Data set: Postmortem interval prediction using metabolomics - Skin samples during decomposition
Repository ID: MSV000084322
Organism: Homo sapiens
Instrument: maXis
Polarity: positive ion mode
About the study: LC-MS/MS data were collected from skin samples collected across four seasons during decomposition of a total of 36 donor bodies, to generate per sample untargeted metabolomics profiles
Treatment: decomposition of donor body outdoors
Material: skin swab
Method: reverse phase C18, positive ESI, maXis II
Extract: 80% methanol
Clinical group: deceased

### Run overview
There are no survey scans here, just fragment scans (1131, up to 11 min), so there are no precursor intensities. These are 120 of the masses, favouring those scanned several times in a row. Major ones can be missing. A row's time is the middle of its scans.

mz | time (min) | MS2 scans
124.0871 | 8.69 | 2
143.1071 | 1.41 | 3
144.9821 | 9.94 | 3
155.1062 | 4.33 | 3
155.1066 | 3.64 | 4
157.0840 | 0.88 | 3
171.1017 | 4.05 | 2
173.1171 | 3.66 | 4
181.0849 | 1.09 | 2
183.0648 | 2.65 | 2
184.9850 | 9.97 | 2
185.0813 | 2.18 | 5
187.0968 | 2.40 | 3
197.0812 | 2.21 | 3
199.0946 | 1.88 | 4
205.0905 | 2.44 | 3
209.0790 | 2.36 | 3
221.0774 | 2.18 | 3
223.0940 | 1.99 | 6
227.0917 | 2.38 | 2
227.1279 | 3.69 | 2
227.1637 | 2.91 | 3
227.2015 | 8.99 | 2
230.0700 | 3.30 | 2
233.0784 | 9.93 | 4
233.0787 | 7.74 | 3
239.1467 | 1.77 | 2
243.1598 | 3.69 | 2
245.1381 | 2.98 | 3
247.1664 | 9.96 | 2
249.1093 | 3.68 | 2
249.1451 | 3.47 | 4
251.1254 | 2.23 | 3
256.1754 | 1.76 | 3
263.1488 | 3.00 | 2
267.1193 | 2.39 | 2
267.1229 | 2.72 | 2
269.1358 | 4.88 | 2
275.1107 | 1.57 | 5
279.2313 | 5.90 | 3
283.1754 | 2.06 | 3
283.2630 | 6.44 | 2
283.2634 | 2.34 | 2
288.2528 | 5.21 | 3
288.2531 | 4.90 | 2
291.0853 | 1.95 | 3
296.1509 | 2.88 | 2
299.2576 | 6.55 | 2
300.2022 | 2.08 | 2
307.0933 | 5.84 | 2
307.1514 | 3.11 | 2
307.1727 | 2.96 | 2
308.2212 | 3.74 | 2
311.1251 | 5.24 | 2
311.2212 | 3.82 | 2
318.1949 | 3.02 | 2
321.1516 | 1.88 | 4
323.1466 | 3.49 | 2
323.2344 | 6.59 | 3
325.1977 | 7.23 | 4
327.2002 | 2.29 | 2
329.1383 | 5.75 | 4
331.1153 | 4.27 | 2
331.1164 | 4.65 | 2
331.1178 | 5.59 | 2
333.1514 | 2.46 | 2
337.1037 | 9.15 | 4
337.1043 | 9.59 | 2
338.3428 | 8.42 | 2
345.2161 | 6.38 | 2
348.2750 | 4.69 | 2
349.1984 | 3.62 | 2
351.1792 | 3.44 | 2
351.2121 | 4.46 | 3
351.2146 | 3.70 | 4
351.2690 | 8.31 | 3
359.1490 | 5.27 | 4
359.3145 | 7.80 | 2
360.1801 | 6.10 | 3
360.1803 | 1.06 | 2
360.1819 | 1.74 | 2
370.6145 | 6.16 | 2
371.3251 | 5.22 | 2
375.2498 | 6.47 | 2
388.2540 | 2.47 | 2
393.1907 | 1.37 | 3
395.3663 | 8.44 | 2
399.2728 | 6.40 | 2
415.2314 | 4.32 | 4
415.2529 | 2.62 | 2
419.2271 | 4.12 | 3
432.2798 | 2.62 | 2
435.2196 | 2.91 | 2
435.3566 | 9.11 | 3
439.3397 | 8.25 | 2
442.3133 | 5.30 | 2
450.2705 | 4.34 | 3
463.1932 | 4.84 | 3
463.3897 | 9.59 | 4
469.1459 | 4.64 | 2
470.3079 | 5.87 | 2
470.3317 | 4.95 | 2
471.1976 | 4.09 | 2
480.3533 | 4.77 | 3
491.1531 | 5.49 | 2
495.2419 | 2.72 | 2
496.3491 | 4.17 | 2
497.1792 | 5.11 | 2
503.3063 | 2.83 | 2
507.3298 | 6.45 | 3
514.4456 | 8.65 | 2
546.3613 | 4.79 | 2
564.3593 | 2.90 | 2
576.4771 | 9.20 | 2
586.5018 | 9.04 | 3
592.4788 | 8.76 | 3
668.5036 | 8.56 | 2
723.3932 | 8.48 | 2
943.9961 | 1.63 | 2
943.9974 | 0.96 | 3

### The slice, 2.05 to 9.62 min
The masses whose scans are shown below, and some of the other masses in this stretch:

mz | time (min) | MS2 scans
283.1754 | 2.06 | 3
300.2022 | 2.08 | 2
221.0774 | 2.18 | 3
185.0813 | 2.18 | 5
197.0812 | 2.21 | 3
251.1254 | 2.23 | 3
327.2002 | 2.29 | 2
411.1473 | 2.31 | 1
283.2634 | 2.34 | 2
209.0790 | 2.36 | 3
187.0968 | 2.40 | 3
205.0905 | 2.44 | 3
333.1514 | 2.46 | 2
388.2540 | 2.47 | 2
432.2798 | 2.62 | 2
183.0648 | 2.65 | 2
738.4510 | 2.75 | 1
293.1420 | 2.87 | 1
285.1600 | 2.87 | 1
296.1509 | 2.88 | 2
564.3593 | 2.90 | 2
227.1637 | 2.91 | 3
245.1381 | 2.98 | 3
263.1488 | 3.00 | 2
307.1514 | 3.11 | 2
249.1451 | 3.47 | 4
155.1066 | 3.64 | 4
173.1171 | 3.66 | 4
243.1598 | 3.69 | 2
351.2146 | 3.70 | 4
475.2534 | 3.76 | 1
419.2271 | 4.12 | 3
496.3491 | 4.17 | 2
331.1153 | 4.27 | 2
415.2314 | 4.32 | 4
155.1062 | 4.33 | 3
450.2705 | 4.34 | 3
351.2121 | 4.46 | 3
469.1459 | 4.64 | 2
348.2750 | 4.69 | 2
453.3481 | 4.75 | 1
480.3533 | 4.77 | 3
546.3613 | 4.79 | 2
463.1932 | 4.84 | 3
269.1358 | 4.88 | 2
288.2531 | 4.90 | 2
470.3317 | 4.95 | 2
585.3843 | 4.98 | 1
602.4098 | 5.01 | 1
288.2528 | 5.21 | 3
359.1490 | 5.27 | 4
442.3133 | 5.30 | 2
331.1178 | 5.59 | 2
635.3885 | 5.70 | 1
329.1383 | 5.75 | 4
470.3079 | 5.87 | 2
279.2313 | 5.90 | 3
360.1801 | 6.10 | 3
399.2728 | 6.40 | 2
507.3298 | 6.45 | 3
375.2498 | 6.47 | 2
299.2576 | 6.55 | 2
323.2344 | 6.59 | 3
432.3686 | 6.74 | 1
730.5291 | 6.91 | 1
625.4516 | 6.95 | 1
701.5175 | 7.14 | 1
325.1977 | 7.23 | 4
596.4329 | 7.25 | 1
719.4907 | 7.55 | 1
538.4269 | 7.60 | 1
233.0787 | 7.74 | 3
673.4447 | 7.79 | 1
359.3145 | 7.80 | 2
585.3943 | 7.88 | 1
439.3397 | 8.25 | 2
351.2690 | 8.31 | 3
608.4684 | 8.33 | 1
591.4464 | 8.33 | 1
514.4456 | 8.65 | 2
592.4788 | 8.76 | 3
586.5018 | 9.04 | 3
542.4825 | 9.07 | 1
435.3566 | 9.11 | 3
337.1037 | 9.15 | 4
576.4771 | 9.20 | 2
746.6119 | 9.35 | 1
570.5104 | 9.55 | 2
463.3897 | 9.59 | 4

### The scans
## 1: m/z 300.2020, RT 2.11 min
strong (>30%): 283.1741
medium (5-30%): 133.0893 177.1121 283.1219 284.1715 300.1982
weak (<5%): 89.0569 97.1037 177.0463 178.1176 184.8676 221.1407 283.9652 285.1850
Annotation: Hexaethylene glycol, OCCOCCOCCOCCOCCOCCO; C12H26O7, [M+NH4]+. No standard was run. Class: Organooxygen compounds.
Candidates for C12H26O7 [M+NH4]+, with the chance of each: Hexaethylene glycol, OCCOCCOCCOCCOCCOCCO: 0.92 | something else: 0.08
Peak formulas, by exact mass: m/z 284.1715 C11H26NO7+ (loss of CH4) | m/z 283.1741 C12H27O7+ (loss of NH3)

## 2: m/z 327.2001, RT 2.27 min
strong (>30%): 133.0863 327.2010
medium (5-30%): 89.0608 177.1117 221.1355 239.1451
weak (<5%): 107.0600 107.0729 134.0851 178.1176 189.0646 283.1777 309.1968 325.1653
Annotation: heptaethylene glycol, OCCOCCOCCOCCOCCOCCOCCO; C14H30O8, [M+H]+. No standard was run.
Candidates for C14H30O8 [M+H]+, with the chance of each: heptaethylene glycol, OCCOCCOCCOCCOCCOCCOCCO: 0.94 | something else: 0.06
Peak formulas, by exact mass: m/z 327.2010 C14H31O8+ precursor | m/z 283.1777 C12H27O7+ (loss of C2H4O) | m/z 177.1117 C8H17O4+ from *CCOCCOCCOCCO | m/z 133.0863 C6H13O3+ from *CCOCCOCCO | m/z 89.0608 C4H9O2+ from *CCOCCO

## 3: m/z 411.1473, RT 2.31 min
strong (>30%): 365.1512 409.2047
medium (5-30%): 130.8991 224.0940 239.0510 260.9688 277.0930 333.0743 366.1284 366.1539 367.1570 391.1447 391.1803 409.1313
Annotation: Precursor loses HF to 391.1447, CH3NO to 366.1284. No formula scored well. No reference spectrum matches.

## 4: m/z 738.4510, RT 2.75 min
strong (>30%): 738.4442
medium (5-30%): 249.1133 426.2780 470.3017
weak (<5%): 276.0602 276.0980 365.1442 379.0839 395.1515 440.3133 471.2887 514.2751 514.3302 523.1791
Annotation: Tentative formulas, best first: C36H69NO12P+, score 0.21. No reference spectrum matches.

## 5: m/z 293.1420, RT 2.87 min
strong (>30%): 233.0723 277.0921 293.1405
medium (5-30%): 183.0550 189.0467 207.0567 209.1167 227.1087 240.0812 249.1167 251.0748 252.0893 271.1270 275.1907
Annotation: No formula scored well. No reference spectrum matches.

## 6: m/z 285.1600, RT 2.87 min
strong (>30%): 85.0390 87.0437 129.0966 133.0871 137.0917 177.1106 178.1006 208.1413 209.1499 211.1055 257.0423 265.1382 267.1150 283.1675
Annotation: Small ions: 87.0437 C4H7O2+, 85.0390 C3H5N2O+. No formula scored well. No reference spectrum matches.

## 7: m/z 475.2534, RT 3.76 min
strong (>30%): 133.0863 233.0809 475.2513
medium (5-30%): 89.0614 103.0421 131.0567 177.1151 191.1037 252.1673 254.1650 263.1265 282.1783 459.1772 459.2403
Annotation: Small ions: 89.0614 C4H9O2+. No formula scored well. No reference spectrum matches.

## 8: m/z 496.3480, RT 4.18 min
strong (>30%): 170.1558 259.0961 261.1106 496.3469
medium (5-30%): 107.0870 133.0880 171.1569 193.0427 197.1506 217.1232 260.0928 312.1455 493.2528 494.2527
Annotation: Small ions: 170.1558 C10H20NO+, 107.0870 C8H11+. No formula scored well. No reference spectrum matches.

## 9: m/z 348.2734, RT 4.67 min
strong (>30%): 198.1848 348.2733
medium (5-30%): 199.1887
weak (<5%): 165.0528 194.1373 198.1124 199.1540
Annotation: C18H38NO5+; most likely C18H37NO5 as [M+H]+. No structure assigned.
Candidates for C18H37NO5 [M+H]+, with the chance of each: CCCCCCCCCC(=O)NCCOCCOCCOCCO (in silico): 0.23 | something else: 0.77
Peak formulas, by exact mass: m/z 348.2733 C18H38NO5+ precursor | m/z 198.1848 C12H24NO+

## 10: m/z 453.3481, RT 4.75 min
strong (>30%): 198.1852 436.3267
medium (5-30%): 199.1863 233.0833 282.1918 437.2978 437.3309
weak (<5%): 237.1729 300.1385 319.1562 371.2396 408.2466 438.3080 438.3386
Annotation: Tentative composition C22H49N2O7+. Another ion of the same compound would help confirm this.
Peak formulas, by exact mass: m/z 436.3267 C22H46NO7+ (loss of NH3) | m/z 282.1918 C12H28NO6+ | m/z 198.1852 C12H24NO+

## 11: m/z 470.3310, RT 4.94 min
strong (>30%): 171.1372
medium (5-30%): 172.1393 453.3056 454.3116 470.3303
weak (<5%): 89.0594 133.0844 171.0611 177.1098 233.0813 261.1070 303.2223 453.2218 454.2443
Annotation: C22H48NO9+; most likely C22H44O9 as [M+NH4]+. No structure assigned.
Candidates for C22H44O9 [M+NH4]+, with the chance of each: CCCCCCCC(=O)OCCOCCOCCOCCOCCOCCOCCO: 0.49 | CCCCC(CC)C(=O)OCCOCCOCCOCCOCCOCCOCCO: 0.25 | something else: 0.26
Peak formulas, by exact mass: m/z 470.3303 C22H48NO9+ precursor | m/z 453.3056 C22H45O9+ (loss of NH3) | m/z 171.1372 C10H19O2+

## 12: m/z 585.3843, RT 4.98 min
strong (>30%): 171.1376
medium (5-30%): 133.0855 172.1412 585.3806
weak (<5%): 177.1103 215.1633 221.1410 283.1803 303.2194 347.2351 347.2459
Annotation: [M+H]+ of C28H56O12; best candidate, uncertain: CCCCCCCC(=O)OCCOCCOCCOCCOCCOCCOCCOCCOCCOCCO.
Candidates for C28H56O12 [M+H]+, with the chance of each: CCCCCCCC(=O)OCCOCCOCCOCCOCCOCCOCCOCCOCCOCCO: 0.55 | CCCCC(CC)C(=O)OCCOCCOCCOCCOCCOCCOCCOCCOCCOCCO: 0.11 | something else: 0.34
Peak formulas, by exact mass: m/z 585.3806 C28H57O12+ precursor | m/z 177.1103 C8H17O4+ | m/z 171.1376 C10H19O2+ | m/z 133.0855 C6H13O3+

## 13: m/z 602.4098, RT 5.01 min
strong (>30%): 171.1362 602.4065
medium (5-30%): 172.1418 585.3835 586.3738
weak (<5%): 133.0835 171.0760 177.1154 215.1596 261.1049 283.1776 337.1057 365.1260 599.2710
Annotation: Comes out with scan 12, and the two masses fit one molecule, C28H56O12, as [M+H]+ there and [M+NH4]+ here. So this ion is probably C28H60NO12+.
Peak formulas, by exact mass: m/z 602.4065 C28H60NO12+ precursor | m/z 586.3738 C27H56NO12+ (loss of CH4) | m/z 585.3835 C28H57O12+ (loss of NH3) | m/z 171.1362 C10H19O2+

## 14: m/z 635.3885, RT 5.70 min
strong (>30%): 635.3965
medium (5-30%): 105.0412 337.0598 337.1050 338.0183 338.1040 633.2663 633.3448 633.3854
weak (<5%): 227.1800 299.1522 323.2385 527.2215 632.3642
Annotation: No formula scored well. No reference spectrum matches.

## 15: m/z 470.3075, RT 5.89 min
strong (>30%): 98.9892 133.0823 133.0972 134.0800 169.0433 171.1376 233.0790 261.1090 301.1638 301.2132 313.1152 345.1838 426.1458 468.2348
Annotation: Small ions: 134.0800 C5H12NO3+. No formula scored well. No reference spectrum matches.

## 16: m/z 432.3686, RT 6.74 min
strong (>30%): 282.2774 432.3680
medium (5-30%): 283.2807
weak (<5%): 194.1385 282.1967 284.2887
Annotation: Tentative composition C24H50NO5+.
Candidates for C24H49NO5 [M+H]+, with the chance of each: CCCCCCCCCCCCCCCC(=O)NCCOCCOCCOCCO: 0.11 | something else: 0.89
Peak formulas, by exact mass: m/z 432.3680 C24H50NO5+ precursor | m/z 282.2774 C18H36NO+ | m/z 194.1385 C8H20NO4+

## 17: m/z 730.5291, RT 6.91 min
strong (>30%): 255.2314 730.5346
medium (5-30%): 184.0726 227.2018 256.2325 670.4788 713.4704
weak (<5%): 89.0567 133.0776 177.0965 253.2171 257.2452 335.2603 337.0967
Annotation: The ion is C36H76NO13+. Another ion of the same compound would help confirm this.
Peak formulas, by exact mass: m/z 730.5346 C36H76NO13+ precursor | m/z 670.4788 C33H68NO12+ (loss of C3H8O) | m/z 255.2314 C16H31O2+ | m/z 227.2018 C14H27O2+

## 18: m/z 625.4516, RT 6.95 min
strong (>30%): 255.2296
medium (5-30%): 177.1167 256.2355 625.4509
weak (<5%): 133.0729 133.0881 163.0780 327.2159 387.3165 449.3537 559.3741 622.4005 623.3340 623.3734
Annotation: Tentative composition C32H65O11+. Another ion of the same compound would help confirm this.
Peak formulas, by exact mass: m/z 625.4509 C32H65O11+ precursor | m/z 255.2296 C16H31O2+

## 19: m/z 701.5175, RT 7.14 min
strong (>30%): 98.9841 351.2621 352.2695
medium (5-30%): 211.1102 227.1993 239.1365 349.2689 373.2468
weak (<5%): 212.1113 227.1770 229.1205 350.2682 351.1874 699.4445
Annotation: Tentative composition C36H79O8P2+.
Peak formulas, by exact mass: m/z 373.2468 C20H38O4P+ | m/z 227.1993 C14H27O2+ | m/z 98.9841 H4O4P+

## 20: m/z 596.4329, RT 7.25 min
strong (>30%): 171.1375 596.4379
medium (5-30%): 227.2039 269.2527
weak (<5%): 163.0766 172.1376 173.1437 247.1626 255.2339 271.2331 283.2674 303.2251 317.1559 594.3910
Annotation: C30H62NO10+; most likely C30H58O10 as [M+NH4]+. No structure assigned. A better scan would help confirm this.
Candidates for C30H58O10 [M+NH4]+, with the chance of each: CCCCCCCC(=O)OCCOCCOCCOCCOCCOCCOCCOC(=O)CCCCCCC: 0.47 | CCCCCCCCCC(=O)OCCOCCOCCOCCOCCOCCOCCOC(=O)CCCCC: 0.20 | CCCCCCCC(=O)OCCOCCOCCOCCOCCOCCOCCOC(=O)C(CC)CCCC: 0.04 | something else: 0.29
Peak formulas, by exact mass: m/z 596.4379 C30H62NO10+ precursor | m/z 171.1375 C10H19O2+

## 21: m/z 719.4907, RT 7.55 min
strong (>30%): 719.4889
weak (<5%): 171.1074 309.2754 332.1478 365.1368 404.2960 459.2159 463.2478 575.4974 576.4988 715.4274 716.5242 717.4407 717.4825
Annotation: The ion is C36H72NaO12+. Another ion of the same compound would help confirm this.

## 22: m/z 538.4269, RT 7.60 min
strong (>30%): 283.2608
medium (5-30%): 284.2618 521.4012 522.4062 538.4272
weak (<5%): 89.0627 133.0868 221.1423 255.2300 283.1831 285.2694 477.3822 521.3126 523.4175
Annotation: Likely CCCCCCCCCCCCCCCC(=O)OCCOCCOCCOCCOCCOCCO or a close isomer (C28H56O8, [M+NH4]+).
Peak formulas, by exact mass: m/z 538.4272 C28H60NO8+ precursor | m/z 522.4062 C27H56NO8+ (loss of CH4) | m/z 521.4012 C28H57O8+ (loss of NH3) | m/z 283.2608 C18H35O2+

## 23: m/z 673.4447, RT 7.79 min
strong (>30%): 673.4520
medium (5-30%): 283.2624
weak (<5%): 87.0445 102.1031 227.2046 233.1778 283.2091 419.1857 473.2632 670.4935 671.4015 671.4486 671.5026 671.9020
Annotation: Tentative composition C34H66NaO11+. Another ion of the same compound would help confirm this.

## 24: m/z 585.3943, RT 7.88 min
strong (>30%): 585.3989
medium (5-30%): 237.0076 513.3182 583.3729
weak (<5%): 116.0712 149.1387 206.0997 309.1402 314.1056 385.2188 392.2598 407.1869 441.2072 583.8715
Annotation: Small ions: 149.1387 C5H17N4O+, 116.0712 C5H10NO2+. No formula scored well. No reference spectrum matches.

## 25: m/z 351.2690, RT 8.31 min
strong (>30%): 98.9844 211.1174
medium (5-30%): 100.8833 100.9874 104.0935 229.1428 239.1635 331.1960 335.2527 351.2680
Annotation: C18H40O4P+; most likely C18H39O4P as [M+H]+. No structure assigned. A better scan would help confirm this.
Peak formulas, by exact mass: m/z 351.2680 C18H40O4P+ precursor | m/z 98.9844 H4O4P+

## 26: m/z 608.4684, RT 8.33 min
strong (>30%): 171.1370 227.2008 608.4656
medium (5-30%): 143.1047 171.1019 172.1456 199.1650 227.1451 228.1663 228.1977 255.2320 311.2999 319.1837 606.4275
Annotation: [M+NH4]+ of C32H62O9; a weak lead is CCCCCCCCCCCC(=O)OCCOCCOCCOCCOCCOCCOC(=O)CCCCCCC or something close to it. A better scan would help confirm this.
Peak formulas, by exact mass: m/z 255.2320 C16H31O2+ | m/z 228.1977 C13H26NO2+ | m/z 227.2008 C14H27O2+ | m/z 227.1451 C16H19O+ | m/z 171.1370 C10H19O2+ | m/z 171.1019 C9H15O3+

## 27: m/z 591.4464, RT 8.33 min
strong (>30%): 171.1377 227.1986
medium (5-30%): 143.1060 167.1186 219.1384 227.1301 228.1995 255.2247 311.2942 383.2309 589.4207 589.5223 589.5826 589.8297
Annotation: Comes out with scan 26, and the two masses fit one molecule, C32H62O9, as [M+NH4]+ there and [M+H]+ here. [M+H]+ of C32H62O9; a weak lead is CCCCCCCCCCCC(=O)OCCOCCOCCOCCOCCOCCOC(=O)CCCCCCC or something close to it. A better scan would help confirm this.
Peak formulas, by exact mass: m/z 383.2309 C17H35O9+ | m/z 311.2942 C20H39O2+ | m/z 227.1986 C14H27O2+ | m/z 227.1301 C12H19O4+ | m/z 219.1384 C14H19O2+ | m/z 171.1377 C10H19O2+ | m/z 143.1060 C8H15O2+

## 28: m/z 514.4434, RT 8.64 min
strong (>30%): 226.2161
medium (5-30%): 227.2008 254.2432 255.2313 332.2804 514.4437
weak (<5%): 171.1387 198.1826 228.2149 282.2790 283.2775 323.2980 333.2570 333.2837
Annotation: C30H60NO5+; most likely C30H59NO5 as [M+H]+. No structure assigned.
Candidates for C30H59NO5 [M+H]+, with the chance of each: CCCCCCCCCCCC(=O)NCCOCCOCCOC(=O)CCCCCCCCCCC (in silico): 0.16 | something else: 0.84
Peak formulas, by exact mass: m/z 514.4437 C30H60NO5+ precursor | m/z 332.2804 C18H38NO4+ | m/z 255.2313 C16H31O2+ | m/z 227.2008 C14H27O2+ | m/z 226.2161 C14H28NO+

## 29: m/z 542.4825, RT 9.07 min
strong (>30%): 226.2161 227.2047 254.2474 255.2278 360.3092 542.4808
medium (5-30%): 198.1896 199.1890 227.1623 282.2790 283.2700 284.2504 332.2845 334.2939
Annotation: C32H64NO5+; most likely C32H63NO5 as [M+H]+. No structure assigned.
Peak formulas, by exact mass: m/z 542.4808 C32H64NO5+ precursor | m/z 360.3092 C20H42NO4+ | m/z 334.2939 C18H40NO4+ | m/z 282.2790 C18H36NO+ | m/z 254.2474 C16H32NO+ | m/z 227.1623 C13H23O3+ | m/z 226.2161 C14H28NO+

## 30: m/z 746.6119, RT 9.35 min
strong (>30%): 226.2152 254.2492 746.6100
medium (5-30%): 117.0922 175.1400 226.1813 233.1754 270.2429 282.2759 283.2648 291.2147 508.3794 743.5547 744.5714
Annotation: A weak lead: HexCer 36:0;O3, C42H83NO9, [M+H]+.
Peak formulas, by exact mass: m/z 746.6100 C42H84NO9+ precursor | m/z 508.3794 C26H54NO8+ | m/z 291.2147 C15H31O5+ | m/z 283.2648 C18H35O2+ | m/z 270.2429 C16H32NO2+ | m/z 254.2492 C16H32NO+ | m/z 233.1754 C12H25O4+ | m/z 226.2152 C14H28NO+ | m/z 226.1813 C13H24NO2+ | m/z 117.0922 C6H13O2+

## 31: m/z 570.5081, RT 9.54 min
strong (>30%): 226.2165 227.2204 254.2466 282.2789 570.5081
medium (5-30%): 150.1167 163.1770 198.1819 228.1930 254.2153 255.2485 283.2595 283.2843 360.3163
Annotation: Tentative composition C34H68NO5+.
Peak formulas, by exact mass: m/z 570.5081 C34H68NO5+ precursor | m/z 282.2789 C18H36NO+ | m/z 254.2466 C16H32NO+ | m/z 226.2165 C14H28NO+

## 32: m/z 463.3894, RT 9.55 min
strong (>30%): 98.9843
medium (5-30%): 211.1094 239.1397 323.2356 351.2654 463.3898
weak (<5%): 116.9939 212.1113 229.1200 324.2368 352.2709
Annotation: C26H56O4P+; most likely C26H55O4P as [M+H]+. No structure assigned.
Candidates for C26H55O4P [M+H]+, with the chance of each: decyl dioctyl phosphate, CCCCCCCCCCOP(=O)(OCCCCCCCC)OCCCCCCCC: 0.46 | decyl bis(6-methylheptyl) phosphate, CCCCCCCCCCOP(=O)(OCCCCCC(C)C)OCCCCCC(C)C: 0.08 | bis(2-ethylhexyl) 8-methylnonyl phosphate, CCCCC(CC)COP(=O)(OCCCCCCCC(C)C)OCC(CC)CCCC: 0.03 | CCCCCCCCCCOP(=O)(OCC(CC)CCCC)OCC(CC)CCCC (in silico): 0.03 | something else: 0.40
Peak formulas, by exact mass: m/z 463.3898 C26H56O4P+ precursor | m/z 351.2654 C18H40O4P+ | m/z 323.2356 C16H36O4P+ | m/z 239.1397 C10H24O4P+ | m/z 211.1094 C8H20O4P+ | m/z 98.9843 H4O4P+

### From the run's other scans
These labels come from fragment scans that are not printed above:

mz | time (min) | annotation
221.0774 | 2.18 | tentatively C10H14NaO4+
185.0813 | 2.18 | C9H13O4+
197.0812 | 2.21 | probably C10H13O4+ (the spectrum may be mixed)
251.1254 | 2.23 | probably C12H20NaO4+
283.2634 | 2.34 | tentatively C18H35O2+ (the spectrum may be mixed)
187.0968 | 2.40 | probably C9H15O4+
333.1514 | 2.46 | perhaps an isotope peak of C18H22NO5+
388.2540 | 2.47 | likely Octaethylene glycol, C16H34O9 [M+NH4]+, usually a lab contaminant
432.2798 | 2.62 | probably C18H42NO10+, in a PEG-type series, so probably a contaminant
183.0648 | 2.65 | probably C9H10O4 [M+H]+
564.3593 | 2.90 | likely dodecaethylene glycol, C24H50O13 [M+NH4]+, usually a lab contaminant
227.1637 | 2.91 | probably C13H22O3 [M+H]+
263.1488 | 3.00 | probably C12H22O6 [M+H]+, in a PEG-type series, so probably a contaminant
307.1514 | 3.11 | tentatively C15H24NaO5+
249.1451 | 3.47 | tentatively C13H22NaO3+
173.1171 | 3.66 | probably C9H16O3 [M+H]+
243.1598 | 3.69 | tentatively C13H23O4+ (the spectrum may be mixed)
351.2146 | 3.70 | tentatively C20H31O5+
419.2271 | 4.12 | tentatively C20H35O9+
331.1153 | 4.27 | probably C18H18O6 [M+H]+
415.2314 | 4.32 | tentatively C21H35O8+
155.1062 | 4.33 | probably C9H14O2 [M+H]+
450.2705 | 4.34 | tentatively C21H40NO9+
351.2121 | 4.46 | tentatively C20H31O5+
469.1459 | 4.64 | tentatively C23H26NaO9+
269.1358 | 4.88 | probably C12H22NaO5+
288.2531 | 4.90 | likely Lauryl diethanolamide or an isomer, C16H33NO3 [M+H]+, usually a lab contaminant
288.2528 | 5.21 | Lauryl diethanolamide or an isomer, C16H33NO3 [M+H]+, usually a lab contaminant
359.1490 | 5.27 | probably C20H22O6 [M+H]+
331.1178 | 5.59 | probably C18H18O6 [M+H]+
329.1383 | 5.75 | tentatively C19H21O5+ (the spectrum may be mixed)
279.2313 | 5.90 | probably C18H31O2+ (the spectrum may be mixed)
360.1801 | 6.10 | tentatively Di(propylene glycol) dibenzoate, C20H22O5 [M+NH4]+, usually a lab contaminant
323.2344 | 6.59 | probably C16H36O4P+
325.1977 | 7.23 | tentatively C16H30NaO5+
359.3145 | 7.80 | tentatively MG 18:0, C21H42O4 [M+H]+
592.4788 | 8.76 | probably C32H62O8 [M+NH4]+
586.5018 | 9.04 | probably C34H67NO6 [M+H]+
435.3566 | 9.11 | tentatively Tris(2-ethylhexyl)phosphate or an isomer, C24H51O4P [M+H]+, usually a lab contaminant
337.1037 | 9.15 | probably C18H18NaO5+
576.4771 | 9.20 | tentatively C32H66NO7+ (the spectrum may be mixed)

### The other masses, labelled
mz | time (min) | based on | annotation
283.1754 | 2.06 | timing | probably [M+H]+ of the molecule that gives 300.2022 (Hexaethylene glycol), usually a lab contaminant
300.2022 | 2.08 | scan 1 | Hexaethylene glycol, C12H26O7 [M+NH4]+, usually a lab contaminant
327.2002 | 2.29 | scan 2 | heptaethylene glycol, C14H30O8 [M+H]+, usually a lab contaminant
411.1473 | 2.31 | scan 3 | unknown
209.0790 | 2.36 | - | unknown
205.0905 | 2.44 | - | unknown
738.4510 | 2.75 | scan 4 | unknown
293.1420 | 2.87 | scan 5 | unknown
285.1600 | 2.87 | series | likely an ethoxylated polymer, in a series with steps of C2H4O
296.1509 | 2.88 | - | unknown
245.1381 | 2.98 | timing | probably [M+H-H2O]+ of the molecule that gives 263.1488 (C12H22O6), in a PEG-type series, so probably a contaminant
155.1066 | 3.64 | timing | probably [M+H-H2O]+ of the molecule that gives 173.1171 (C9H16O3)
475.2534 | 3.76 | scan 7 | unknown
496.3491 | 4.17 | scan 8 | unknown
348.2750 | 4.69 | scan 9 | probably C18H37NO5 [M+H]+, in a PEG-type series, so probably a contaminant
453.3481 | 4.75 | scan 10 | tentatively C22H49N2O7+
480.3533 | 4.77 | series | likely an ethoxylated polymer, in a series with steps of C2H4O
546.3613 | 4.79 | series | likely an ethoxylated polymer, in a series with steps of C2H4O
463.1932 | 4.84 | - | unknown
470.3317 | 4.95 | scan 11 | probably C22H44O9 [M+NH4]+
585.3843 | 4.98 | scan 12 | tentatively CCCCCCCC(=O)OCCOCCOCCOCCOCCOCCOCCOCCOCCOCCO, C28H56O12 [M+H]+, usually a lab contaminant
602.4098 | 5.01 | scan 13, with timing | probably [M+NH4]+ of the molecule that gives 585.3843 (tentatively CCCCCCCC(=O)OCCOCCOCCOCCOCCOCCOCCOCCOCCOCCO), usually a lab contaminant
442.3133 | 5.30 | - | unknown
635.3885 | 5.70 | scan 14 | unknown
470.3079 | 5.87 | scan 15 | unknown
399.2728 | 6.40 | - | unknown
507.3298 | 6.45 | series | likely an ethoxylated polymer, in a series with steps of C2H4O
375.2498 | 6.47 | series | likely an ethoxylated polymer, in a series with steps of C2H4O
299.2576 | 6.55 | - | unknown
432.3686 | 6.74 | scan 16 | tentatively C24H50NO5+
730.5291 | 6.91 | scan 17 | probably C36H76NO13+
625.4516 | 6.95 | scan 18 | tentatively C32H65O11+
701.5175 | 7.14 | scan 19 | tentatively C36H79O8P2+
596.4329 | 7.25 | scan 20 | probably C30H58O10 [M+NH4]+
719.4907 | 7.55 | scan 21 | probably C36H72NaO12+
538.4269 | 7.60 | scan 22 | likely CCCCCCCCCCCCCCCC(=O)OCCOCCOCCOCCOCCOCCO or an isomer, C28H56O8 [M+NH4]+, usually a lab contaminant
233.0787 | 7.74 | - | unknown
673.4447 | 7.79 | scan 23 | tentatively C34H66NaO11+
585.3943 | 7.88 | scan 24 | unknown
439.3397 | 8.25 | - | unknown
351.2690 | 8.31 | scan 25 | probably C18H39O4P [M+H]+
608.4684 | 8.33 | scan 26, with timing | probably [M+NH4]+ of the molecule that gives 591.4464 (C32H62O9), usually a lab contaminant
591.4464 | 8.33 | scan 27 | tentatively CCCCCCCCCCCC(=O)OCCOCCOCCOCCOCCOCCOC(=O)CCCCCCC or an isomer, C32H62O9 [M+H]+, usually a lab contaminant
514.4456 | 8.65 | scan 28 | probably C30H59NO5 [M+H]+
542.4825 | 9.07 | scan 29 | probably C32H63NO5 [M+H]+
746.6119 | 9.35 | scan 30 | tentatively HexCer 36:0;O3, C42H83NO9 [M+H]+
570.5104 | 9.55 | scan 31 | tentatively C34H68NO5+
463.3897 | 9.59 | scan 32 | probably C26H55O4P [M+H]+

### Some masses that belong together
- At 2.08 min, 2 masses probably come from one molecule, Hexaethylene glycol (C12H26O7), usually a lab contaminant: 300.2022 [M+NH4]+ and 283.1754 [M+H]+.
- At 3.00 min, 2 masses probably come from one molecule, C12H22O6, in a PEG-type series, so probably a contaminant: 263.1488 [M+H]+ and 245.1381 [M+H-H2O]+.
- At 3.66 min, 2 masses probably come from one molecule, C9H16O3: 173.1171 [M+H]+ and 155.1066 [M+H-H2O]+.
- At 4.98 min, 2 masses probably come from one molecule, tentatively CCCCCCCC(=O)OCCOCCOCCOCCOCCOCCOCCOCCOCCOCCO (C28H56O12), usually a lab contaminant: 585.3843 [M+H]+ and 602.4098 [M+NH4]+.
- At 8.33 min, 2 masses probably come from one molecule, tentatively CCCCCCCCCCCC(=O)OCCOCCOCCOCCOCCOCCOC(=O)CCCCCCC or an isomer (C32H62O9), usually a lab contaminant: 591.4464 [M+H]+ and 608.4684 [M+NH4]+.